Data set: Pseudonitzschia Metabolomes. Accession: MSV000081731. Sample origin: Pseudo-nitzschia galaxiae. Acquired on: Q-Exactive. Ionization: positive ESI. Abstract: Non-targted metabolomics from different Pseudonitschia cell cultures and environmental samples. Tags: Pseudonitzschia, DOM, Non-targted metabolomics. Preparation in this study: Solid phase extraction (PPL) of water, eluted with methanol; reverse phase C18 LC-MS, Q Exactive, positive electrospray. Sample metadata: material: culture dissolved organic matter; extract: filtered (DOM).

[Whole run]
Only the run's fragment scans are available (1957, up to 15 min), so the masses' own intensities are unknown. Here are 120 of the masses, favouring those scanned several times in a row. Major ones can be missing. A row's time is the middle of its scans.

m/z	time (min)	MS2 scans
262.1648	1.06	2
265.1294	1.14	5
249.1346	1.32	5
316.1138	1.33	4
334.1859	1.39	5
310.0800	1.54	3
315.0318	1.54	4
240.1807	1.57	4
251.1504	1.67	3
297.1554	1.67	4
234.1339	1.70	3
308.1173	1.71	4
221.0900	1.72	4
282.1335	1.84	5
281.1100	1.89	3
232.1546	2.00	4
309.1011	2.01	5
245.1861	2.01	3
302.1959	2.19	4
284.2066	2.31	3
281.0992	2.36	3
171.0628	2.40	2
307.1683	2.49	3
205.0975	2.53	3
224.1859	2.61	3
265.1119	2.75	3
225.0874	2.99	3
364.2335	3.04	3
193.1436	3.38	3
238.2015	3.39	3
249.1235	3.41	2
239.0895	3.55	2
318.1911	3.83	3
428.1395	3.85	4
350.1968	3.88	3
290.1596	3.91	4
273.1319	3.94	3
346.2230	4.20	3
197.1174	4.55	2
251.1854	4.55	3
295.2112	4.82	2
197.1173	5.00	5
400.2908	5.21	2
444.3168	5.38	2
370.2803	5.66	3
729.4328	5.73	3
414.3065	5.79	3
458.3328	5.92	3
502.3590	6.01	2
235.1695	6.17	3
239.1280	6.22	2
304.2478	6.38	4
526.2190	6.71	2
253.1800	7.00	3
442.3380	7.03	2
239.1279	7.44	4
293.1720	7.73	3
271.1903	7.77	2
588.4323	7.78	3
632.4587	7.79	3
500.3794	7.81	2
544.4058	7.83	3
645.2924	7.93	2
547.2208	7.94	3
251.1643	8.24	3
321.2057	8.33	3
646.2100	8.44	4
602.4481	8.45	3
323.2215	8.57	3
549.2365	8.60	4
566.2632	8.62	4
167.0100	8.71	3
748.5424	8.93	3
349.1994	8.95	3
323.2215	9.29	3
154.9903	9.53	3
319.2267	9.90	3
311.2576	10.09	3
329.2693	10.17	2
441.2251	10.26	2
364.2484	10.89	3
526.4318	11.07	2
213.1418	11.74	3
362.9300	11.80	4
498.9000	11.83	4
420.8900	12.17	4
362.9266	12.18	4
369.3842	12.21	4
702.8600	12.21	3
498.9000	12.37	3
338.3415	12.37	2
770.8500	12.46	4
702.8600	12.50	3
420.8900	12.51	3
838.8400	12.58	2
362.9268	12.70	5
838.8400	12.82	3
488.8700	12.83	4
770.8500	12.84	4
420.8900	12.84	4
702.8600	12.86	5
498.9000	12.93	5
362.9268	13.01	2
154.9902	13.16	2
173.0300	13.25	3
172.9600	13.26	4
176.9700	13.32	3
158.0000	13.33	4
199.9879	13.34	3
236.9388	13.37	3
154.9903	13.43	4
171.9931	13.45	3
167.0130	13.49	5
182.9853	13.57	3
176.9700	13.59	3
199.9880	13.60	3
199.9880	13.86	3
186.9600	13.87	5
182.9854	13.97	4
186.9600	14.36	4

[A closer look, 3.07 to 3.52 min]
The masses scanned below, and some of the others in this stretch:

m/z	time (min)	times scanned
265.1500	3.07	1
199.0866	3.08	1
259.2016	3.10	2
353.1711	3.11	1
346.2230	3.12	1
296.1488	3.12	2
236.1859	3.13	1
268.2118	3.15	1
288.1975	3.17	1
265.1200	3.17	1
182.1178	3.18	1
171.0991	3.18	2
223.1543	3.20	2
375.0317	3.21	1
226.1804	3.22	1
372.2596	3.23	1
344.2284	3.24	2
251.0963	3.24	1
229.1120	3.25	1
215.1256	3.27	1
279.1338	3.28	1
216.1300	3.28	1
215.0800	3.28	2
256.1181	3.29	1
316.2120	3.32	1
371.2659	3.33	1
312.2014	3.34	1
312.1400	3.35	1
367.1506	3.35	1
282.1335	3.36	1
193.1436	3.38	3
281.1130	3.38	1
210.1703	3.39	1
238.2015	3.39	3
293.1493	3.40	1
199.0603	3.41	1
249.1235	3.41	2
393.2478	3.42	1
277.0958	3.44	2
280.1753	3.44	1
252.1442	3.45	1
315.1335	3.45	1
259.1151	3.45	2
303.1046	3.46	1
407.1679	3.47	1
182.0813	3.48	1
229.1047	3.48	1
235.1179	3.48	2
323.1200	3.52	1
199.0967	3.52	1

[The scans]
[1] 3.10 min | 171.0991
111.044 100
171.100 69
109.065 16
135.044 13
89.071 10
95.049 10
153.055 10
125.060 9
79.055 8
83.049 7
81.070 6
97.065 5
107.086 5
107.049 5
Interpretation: Fragments with one fitting formula: 125.060 C7H9O2+, 111.044 C6H7O2+, 97.065 C6H9O+, 95.049 C6H7O+. No formula scored well. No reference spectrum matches.

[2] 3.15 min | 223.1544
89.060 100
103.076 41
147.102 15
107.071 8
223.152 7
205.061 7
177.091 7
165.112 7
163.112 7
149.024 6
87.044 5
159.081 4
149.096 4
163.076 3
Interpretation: C10H23O5+; most likely C10H22O5 as [M+H]+. No structure assigned.
Chance of each structure for C10H22O5 [M+H]+:
  CC(O)COC(C)COCCOCCO (in silico) 0.16
  2-[2-[2-(2-hydroxyethoxy)ethoxy]propoxy]propan-1-ol, CC(CO)OCC(C)OCCOCCO 0.08
  CC(CO)OC(C)COCCOCCO (in silico) 0.03
  not listed 0.73
Assigned peaks:
  87.044 C4H7O2+
  89.060 C4H9O2+
  103.076 C5H11O2+
  107.071 C4H11O3+
  147.102 C7H15O3+ (C3H8O2 lost)
  165.112 C7H17O4+ (C3H6O lost)

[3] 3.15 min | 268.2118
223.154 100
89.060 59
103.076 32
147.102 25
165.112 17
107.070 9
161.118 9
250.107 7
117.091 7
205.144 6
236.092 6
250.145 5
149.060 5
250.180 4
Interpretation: C12H30NO5+; most likely C12H26O5 as [M+NH4]+. No structure assigned. Likely class: Organooxygen compounds.
Assigned peaks:
  89.060 C4H9O2+
  103.076 C5H11O2+
  107.070 C4H11O3+
  117.091 C6H13O2+
  147.102 C7H15O3+
  165.112 C7H17O4+
  205.144 C10H21O4+
  223.154 C10H23O5+ (C2H7N lost)

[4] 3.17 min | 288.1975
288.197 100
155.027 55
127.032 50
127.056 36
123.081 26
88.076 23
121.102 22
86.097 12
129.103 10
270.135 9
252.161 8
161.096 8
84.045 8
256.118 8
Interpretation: Fragments with one fitting formula: 123.081 C8H11O+, 121.102 C9H13+, 88.076 C4H10NO+, 86.097 C5H12N+, 84.045 C4H6NO+. Often a marker: 86.097 (leucine or isoleucine immonium); isomers are possible. No formula scored well. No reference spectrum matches.

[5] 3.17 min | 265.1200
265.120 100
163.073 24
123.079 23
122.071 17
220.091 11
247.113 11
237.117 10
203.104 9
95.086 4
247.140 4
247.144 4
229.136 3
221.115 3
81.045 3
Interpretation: Fragments with one fitting formula: 122.071 C6H8N3+, 95.086 C7H11+, 81.045 C4H5N2+. Ranked ion formulas (unconfirmed): C14H13N6+, score 0.15. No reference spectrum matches.

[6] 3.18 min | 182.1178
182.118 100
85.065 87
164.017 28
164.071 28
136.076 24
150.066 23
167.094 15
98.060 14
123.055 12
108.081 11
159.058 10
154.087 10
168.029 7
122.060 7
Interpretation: The ion is C10H16NO2+.
Assigned peaks:
  85.065 C5H9O+ (C5H7NO lost)
  98.060 C5H8NO+ (C5H8O lost)
  108.081 C7H10N+ (C3H6O2 lost)
  122.060 C7H8NO+ (C3H8O lost)
  136.076 C8H10NO+ (C2H6O lost)
  154.087 C8H12NO2+ (C2H4 lost)
  167.094 C9H13NO2+•
  182.118 C10H16NO2+ precursor

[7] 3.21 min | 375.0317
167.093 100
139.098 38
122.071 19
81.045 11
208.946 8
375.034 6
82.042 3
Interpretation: Fragments with one fitting formula: 167.093 C7H11N4O+, 139.098 C6H11N4+, 122.071 C6H8N3+, 81.045 C4H5N2+. Ranked ion formulas (unconfirmed): C9H13N4NaO9P+, score 0.50; C16H12ClN4O3S+, score 0.13. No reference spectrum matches.

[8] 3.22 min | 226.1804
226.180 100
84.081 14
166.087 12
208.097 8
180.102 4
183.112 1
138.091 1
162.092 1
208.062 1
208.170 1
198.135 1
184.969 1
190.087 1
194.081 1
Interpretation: Tentative composition C13H24NO2+. The call may need more than this one scan.

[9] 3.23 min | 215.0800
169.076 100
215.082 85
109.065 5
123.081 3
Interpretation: C12H11N2O2+; most likely C12H10N2O2 as [M+H]+. No structure assigned.
Assigned peaks:
  169.076 C11H9N2+ (CH2O2 lost)
  215.082 C12H11N2O2+ precursor

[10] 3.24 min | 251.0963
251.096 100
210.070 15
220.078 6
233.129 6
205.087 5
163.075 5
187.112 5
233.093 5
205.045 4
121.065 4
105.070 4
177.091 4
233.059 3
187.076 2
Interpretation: Fragments with one fitting formula: 121.065 C8H9O+, 105.070 C8H9+. No formula scored well. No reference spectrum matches.

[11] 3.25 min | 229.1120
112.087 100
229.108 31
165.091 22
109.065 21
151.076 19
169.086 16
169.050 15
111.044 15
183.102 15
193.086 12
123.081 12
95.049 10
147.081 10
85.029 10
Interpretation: Fragments with one fitting formula: 123.081 C8H11O+, 112.087 C5H10N3+, 109.065 C7H9O+, 95.049 C6H7O+. No formula scored well. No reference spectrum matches.

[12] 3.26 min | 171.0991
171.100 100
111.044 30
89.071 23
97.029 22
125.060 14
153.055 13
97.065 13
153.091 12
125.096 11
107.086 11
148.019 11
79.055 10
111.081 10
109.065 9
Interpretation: Fragments with one fitting formula: 125.060 C7H9O2+, 111.044 C6H7O2+, 97.065 C6H9O+, 97.029 C5H5O2+. No formula scored well. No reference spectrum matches.

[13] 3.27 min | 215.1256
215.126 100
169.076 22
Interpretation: The ion is C9H20NaO4+. Another ion of the same compound would help confirm this.

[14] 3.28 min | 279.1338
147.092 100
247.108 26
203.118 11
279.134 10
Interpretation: Tentatively alpha-ribazole, Cc1cc2ncn(C3OC(CO)C(O)C3O)c2cc1C (C14H18N2O4, [M+H]+). Likely class: Nucleoside and nucleotide analogues.
Chance of each structure for C14H18N2O4 [M+H]+:
  alpha-ribazole, Cc1cc2ncn(C3OC(CO)C(O)C3O)c2cc1C 0.69
  not listed 0.31
Assigned peaks:
  147.092 C9H11N2+
  203.118 C12H15N2O+ (C2H4O3 lost)
  247.108 C13H15N2O3+ (CH4O lost)
  279.134 C14H19N2O4+ precursor

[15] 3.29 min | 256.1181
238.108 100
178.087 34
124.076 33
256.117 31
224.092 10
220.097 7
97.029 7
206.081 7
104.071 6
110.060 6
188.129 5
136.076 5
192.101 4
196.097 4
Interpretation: C12H18NO5+; most likely C12H17NO5 as [M+H]+. No structure assigned.
Chance of each structure for C12H17NO5 [M+H]+:
  Rubrobramide, CC(C)CC12NC(=O)C3(O)C(=O)CC(C)(OC13)O2 0.23
  CCC(C)C12NC(=O)C3(O)C(=O)CC(C)(OC31)O2 0.04
  COC(=O)CCC1C(=O)NC2(C)OC(=O)CC12C 0.04
  not listed 0.69
Assigned peaks:
  97.029 C5H5O2+
  104.071 C4H10NO2+
  110.060 C6H8NO+
  124.076 C7H10NO+
  136.076 C8H10NO+
  178.087 C10H12NO2+ (C2H6O3 lost)
  206.081 C11H12NO3+
  220.097 C12H14NO3+ (2 H2O lost)
  224.092 C11H14NO4+ (CH4O lost)
  238.108 C12H16NO4+ (H2O lost)
  256.117 C12H18NO5+ precursor

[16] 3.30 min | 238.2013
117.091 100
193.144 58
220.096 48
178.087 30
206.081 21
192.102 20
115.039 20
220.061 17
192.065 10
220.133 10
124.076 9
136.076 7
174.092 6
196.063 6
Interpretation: Tentative composition C11H28NO4+.

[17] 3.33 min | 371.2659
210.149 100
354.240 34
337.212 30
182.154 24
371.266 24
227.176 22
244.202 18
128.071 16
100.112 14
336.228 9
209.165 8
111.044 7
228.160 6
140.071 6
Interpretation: [M+H]+ of C18H34N4O4, probably N'-[6-[(6-amino-6-oxohexanoyl)amino]hexyl]hexanediamide, NC(=O)CCCCC(=O)NCCCCCCNC(=O)CCCCC(N)=O.
Chance of each structure for C18H34N4O4 [M+H]+:
  N'-[6-[(6-amino-6-oxohexanoyl)amino]hexyl]hexanediamide, NC(=O)CCCCC(=O)NCCCCCCNC(=O)CCCCC(N)=O 0.76
  not listed 0.24
Assigned peaks:
  100.112 C6H14N+
  111.044 C6H7O2+
  128.071 C6H10NO2+
  140.071 C7H10NO2+
  182.154 C11H20NO+
  209.165 C12H21N2O+
  210.149 C12H20NO2+
  227.176 C12H23N2O2+
  228.160 C12H22NO3+
  244.202 C12H26N3O2+
  336.228 C18H30N3O3+ (H2O + NH3 lost)
  354.240 C18H32N3O4+ (NH3 lost)
  371.266 C18H35N4O4+ precursor

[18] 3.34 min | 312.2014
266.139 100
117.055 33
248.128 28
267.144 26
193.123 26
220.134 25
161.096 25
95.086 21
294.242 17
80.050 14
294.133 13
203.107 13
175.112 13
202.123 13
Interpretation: C13H30NO7+; most likely C13H26O7 as [M+NH4]+. No structure assigned.

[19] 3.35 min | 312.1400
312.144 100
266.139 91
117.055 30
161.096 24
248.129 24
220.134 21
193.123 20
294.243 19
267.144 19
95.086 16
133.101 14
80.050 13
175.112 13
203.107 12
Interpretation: Fragments with one fitting formula: 133.101 C10H13+, 117.055 C5H9O3+, 95.086 C7H11+, 80.050 C5H6N+. No formula scored well. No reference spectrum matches.

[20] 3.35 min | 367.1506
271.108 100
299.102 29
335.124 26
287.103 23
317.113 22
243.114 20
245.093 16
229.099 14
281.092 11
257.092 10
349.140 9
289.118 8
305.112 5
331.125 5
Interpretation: C17H23N2O7+; most likely C17H22N2O7 as [M+H]+. No structure assigned.
Assigned peaks:
  243.114 C14H15N2O2+
  245.093 C13H13N2O3+
  257.092 C14H13N2O3+
  271.108 C15H15N2O3+
  281.092 C16H13N2O3+
  287.103 C15H15N2O4+
  289.118 C15H17N2O4+ (C2H6O3 lost)
  299.102 C16H15N2O4+
  317.113 C16H17N2O5+
  335.124 C16H19N2O6+ (CH4O lost)
  349.140 C17H21N2O6+ (H2O lost)

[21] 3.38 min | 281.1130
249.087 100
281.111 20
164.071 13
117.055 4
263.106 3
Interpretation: C13H17N2O5+; most likely C13H16N2O5 as [M+H]+. No structure assigned.
Assigned peaks:
  164.071 C9H10NO2+
  249.087 C12H13N2O4+ (CH4O lost)
  281.111 C13H17N2O5+ precursor

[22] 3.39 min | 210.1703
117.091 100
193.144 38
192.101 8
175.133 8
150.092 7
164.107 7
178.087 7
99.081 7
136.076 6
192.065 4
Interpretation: C9H24NO4+; most likely C9H20O4 as [M+NH4]+. No structure assigned. A better scan would help confirm this.
Assigned peaks:
  99.081 C6H11O+
  117.091 C6H13O2+
  175.133 C9H19O3+ (H2O + NH3 lost)
  193.144 C9H21O4+ (NH3 lost)

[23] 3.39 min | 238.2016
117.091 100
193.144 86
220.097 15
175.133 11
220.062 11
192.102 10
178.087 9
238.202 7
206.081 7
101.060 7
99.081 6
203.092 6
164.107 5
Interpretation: Tentative composition C11H28NO4+.
Chance of each structure for C11H24O4 [M+NH4]+:
  1-[1-(1-ethoxypropan-2-yloxy)propan-2-yloxy]propan-2-ol, CCOCC(C)OCC(C)OCC(C)O 0.12
  3-[3-(3-ethoxypropoxy)propoxy]propan-1-ol, CCOCCCOCCCOCCCO 0.05
  not listed 0.83
Assigned peaks:
  99.081 C6H11O+
  101.060 C5H9O2+
  117.091 C6H13O2+
  175.133 C9H19O3+
  193.144 C9H21O4+ (C2H7N lost)
  238.202 C11H28NO4+ precursor

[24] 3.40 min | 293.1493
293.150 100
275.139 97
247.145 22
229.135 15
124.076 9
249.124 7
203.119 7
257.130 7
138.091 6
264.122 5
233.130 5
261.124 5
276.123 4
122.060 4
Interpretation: The ion is C15H21N2O4+.
Assigned peaks:
  124.076 C7H10NO+
  138.091 C8H12NO+
  247.145 C14H19N2O2+ (CH2O2 lost)
  249.124 C13H17N2O3+ (C2H4O lost)
  257.130 C15H17N2O2+ (2 H2O lost)
  261.124 C14H17N2O3+ (CH4O lost)
  275.139 C15H19N2O3+ (H2O lost)
  293.150 C15H21N2O4+ precursor

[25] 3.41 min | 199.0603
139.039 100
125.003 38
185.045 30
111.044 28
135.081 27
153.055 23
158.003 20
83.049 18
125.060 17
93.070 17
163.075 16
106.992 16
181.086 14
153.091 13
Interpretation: C9H11O5+; most likely C9H10O5 as [M+H]+. No structure assigned.
Assigned peaks:
  83.049 C5H7O+
  93.070 C7H9+
  111.044 C6H7O2+ (C3H4O3 lost)
  125.060 C7H9O2+ (C2H2O3 lost)
  139.039 C7H7O3+ (C2H4O2 lost)
  153.055 C8H9O3+ (CH2O2 lost)
  185.045 C8H9O5+ (CH2 lost)

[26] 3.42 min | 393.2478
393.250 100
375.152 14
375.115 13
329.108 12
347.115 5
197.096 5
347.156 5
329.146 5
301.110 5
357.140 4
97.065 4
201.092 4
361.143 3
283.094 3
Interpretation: The ion is C18H34N4NaO4+. Another ion of the same compound would help confirm this.

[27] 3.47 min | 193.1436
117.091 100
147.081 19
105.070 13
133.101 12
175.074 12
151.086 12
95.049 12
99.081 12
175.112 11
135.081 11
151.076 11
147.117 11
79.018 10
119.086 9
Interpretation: Elutes with scan 22, and together they fit one molecule, C9H20O4, as [M+NH4]+ there and [M+H]+ here. So this ion is probably C9H21O4+.
Assigned peaks:
  95.049 C6H7O+
  99.081 C6H11O+
  105.070 C8H9+
  117.091 C6H13O2+ (C3H8O2 lost)

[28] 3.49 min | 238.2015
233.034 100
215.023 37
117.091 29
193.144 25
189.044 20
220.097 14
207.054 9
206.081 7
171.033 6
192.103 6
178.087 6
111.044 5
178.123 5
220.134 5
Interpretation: Tentative composition C11H28NO4+. Some main peaks are unassigned, so the spectrum may be mixed.

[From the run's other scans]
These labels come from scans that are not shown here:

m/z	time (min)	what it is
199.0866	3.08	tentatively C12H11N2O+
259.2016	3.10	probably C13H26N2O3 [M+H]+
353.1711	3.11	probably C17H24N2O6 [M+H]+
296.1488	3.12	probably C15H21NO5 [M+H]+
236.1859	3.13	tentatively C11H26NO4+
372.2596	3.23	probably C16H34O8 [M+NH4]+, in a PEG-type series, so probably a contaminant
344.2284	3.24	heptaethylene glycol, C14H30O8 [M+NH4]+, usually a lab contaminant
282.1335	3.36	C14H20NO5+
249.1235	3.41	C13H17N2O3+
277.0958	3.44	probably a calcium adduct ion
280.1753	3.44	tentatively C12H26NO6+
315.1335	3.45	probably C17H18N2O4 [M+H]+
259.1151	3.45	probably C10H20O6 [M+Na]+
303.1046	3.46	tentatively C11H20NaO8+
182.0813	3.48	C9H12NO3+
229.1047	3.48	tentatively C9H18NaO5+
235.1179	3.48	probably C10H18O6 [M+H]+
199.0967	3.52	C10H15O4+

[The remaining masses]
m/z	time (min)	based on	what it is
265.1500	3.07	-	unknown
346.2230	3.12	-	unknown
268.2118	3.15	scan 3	probably C12H26O5 [M+NH4]+
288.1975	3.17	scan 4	unknown
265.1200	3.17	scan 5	unknown
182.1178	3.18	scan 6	C10H16NO2+
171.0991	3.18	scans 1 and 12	unknown
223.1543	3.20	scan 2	probably C10H22O5 [M+H]+
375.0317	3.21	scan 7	unknown
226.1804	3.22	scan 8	tentatively C13H24NO2+
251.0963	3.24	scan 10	unknown
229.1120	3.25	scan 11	unknown
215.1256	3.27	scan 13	probably C9H20NaO4+
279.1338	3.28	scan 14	tentatively alpha-ribazole, C14H18N2O4 [M+H]+
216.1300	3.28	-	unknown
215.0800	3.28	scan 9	probably C12H10N2O2 [M+H]+
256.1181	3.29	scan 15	probably C12H17NO5 [M+H]+
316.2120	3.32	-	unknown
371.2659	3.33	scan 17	likely N'-[6-[(6-amino-6-oxohexanoyl)amino]hexyl]hexanediamide, C18H34N4O4 [M+H]+, usually a lab contaminant
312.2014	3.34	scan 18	probably C13H26O7 [M+NH4]+
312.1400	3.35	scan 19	unknown
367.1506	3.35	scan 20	probably C17H22N2O7 [M+H]+
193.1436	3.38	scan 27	probably C9H20O4 [M+H]+
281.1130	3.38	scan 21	probably C13H16N2O5 [M+H]+
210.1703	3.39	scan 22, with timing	probably [M+NH4]+ of the molecule that gives 193.1436 (C9H20O4)
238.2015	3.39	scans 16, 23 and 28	tentatively C11H28NO4+
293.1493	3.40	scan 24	C15H21N2O4+
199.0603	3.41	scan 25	probably C9H10O5 [M+H]+
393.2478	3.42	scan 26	probably C18H34N4NaO4+
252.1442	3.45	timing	probably [M+NH4]+ of the molecule that gives 235.1179 (C10H18O6)
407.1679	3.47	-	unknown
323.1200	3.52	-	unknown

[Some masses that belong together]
- At 3.38 min, 2 masses probably come from one molecule, C9H20O4: 193.1436 [M+H]+ and 210.1703 [M+NH4]+.
- At 3.48 min, 2 masses probably come from one molecule, C10H18O6: 235.1179 [M+H]+ and 252.1442 [M+NH4]+.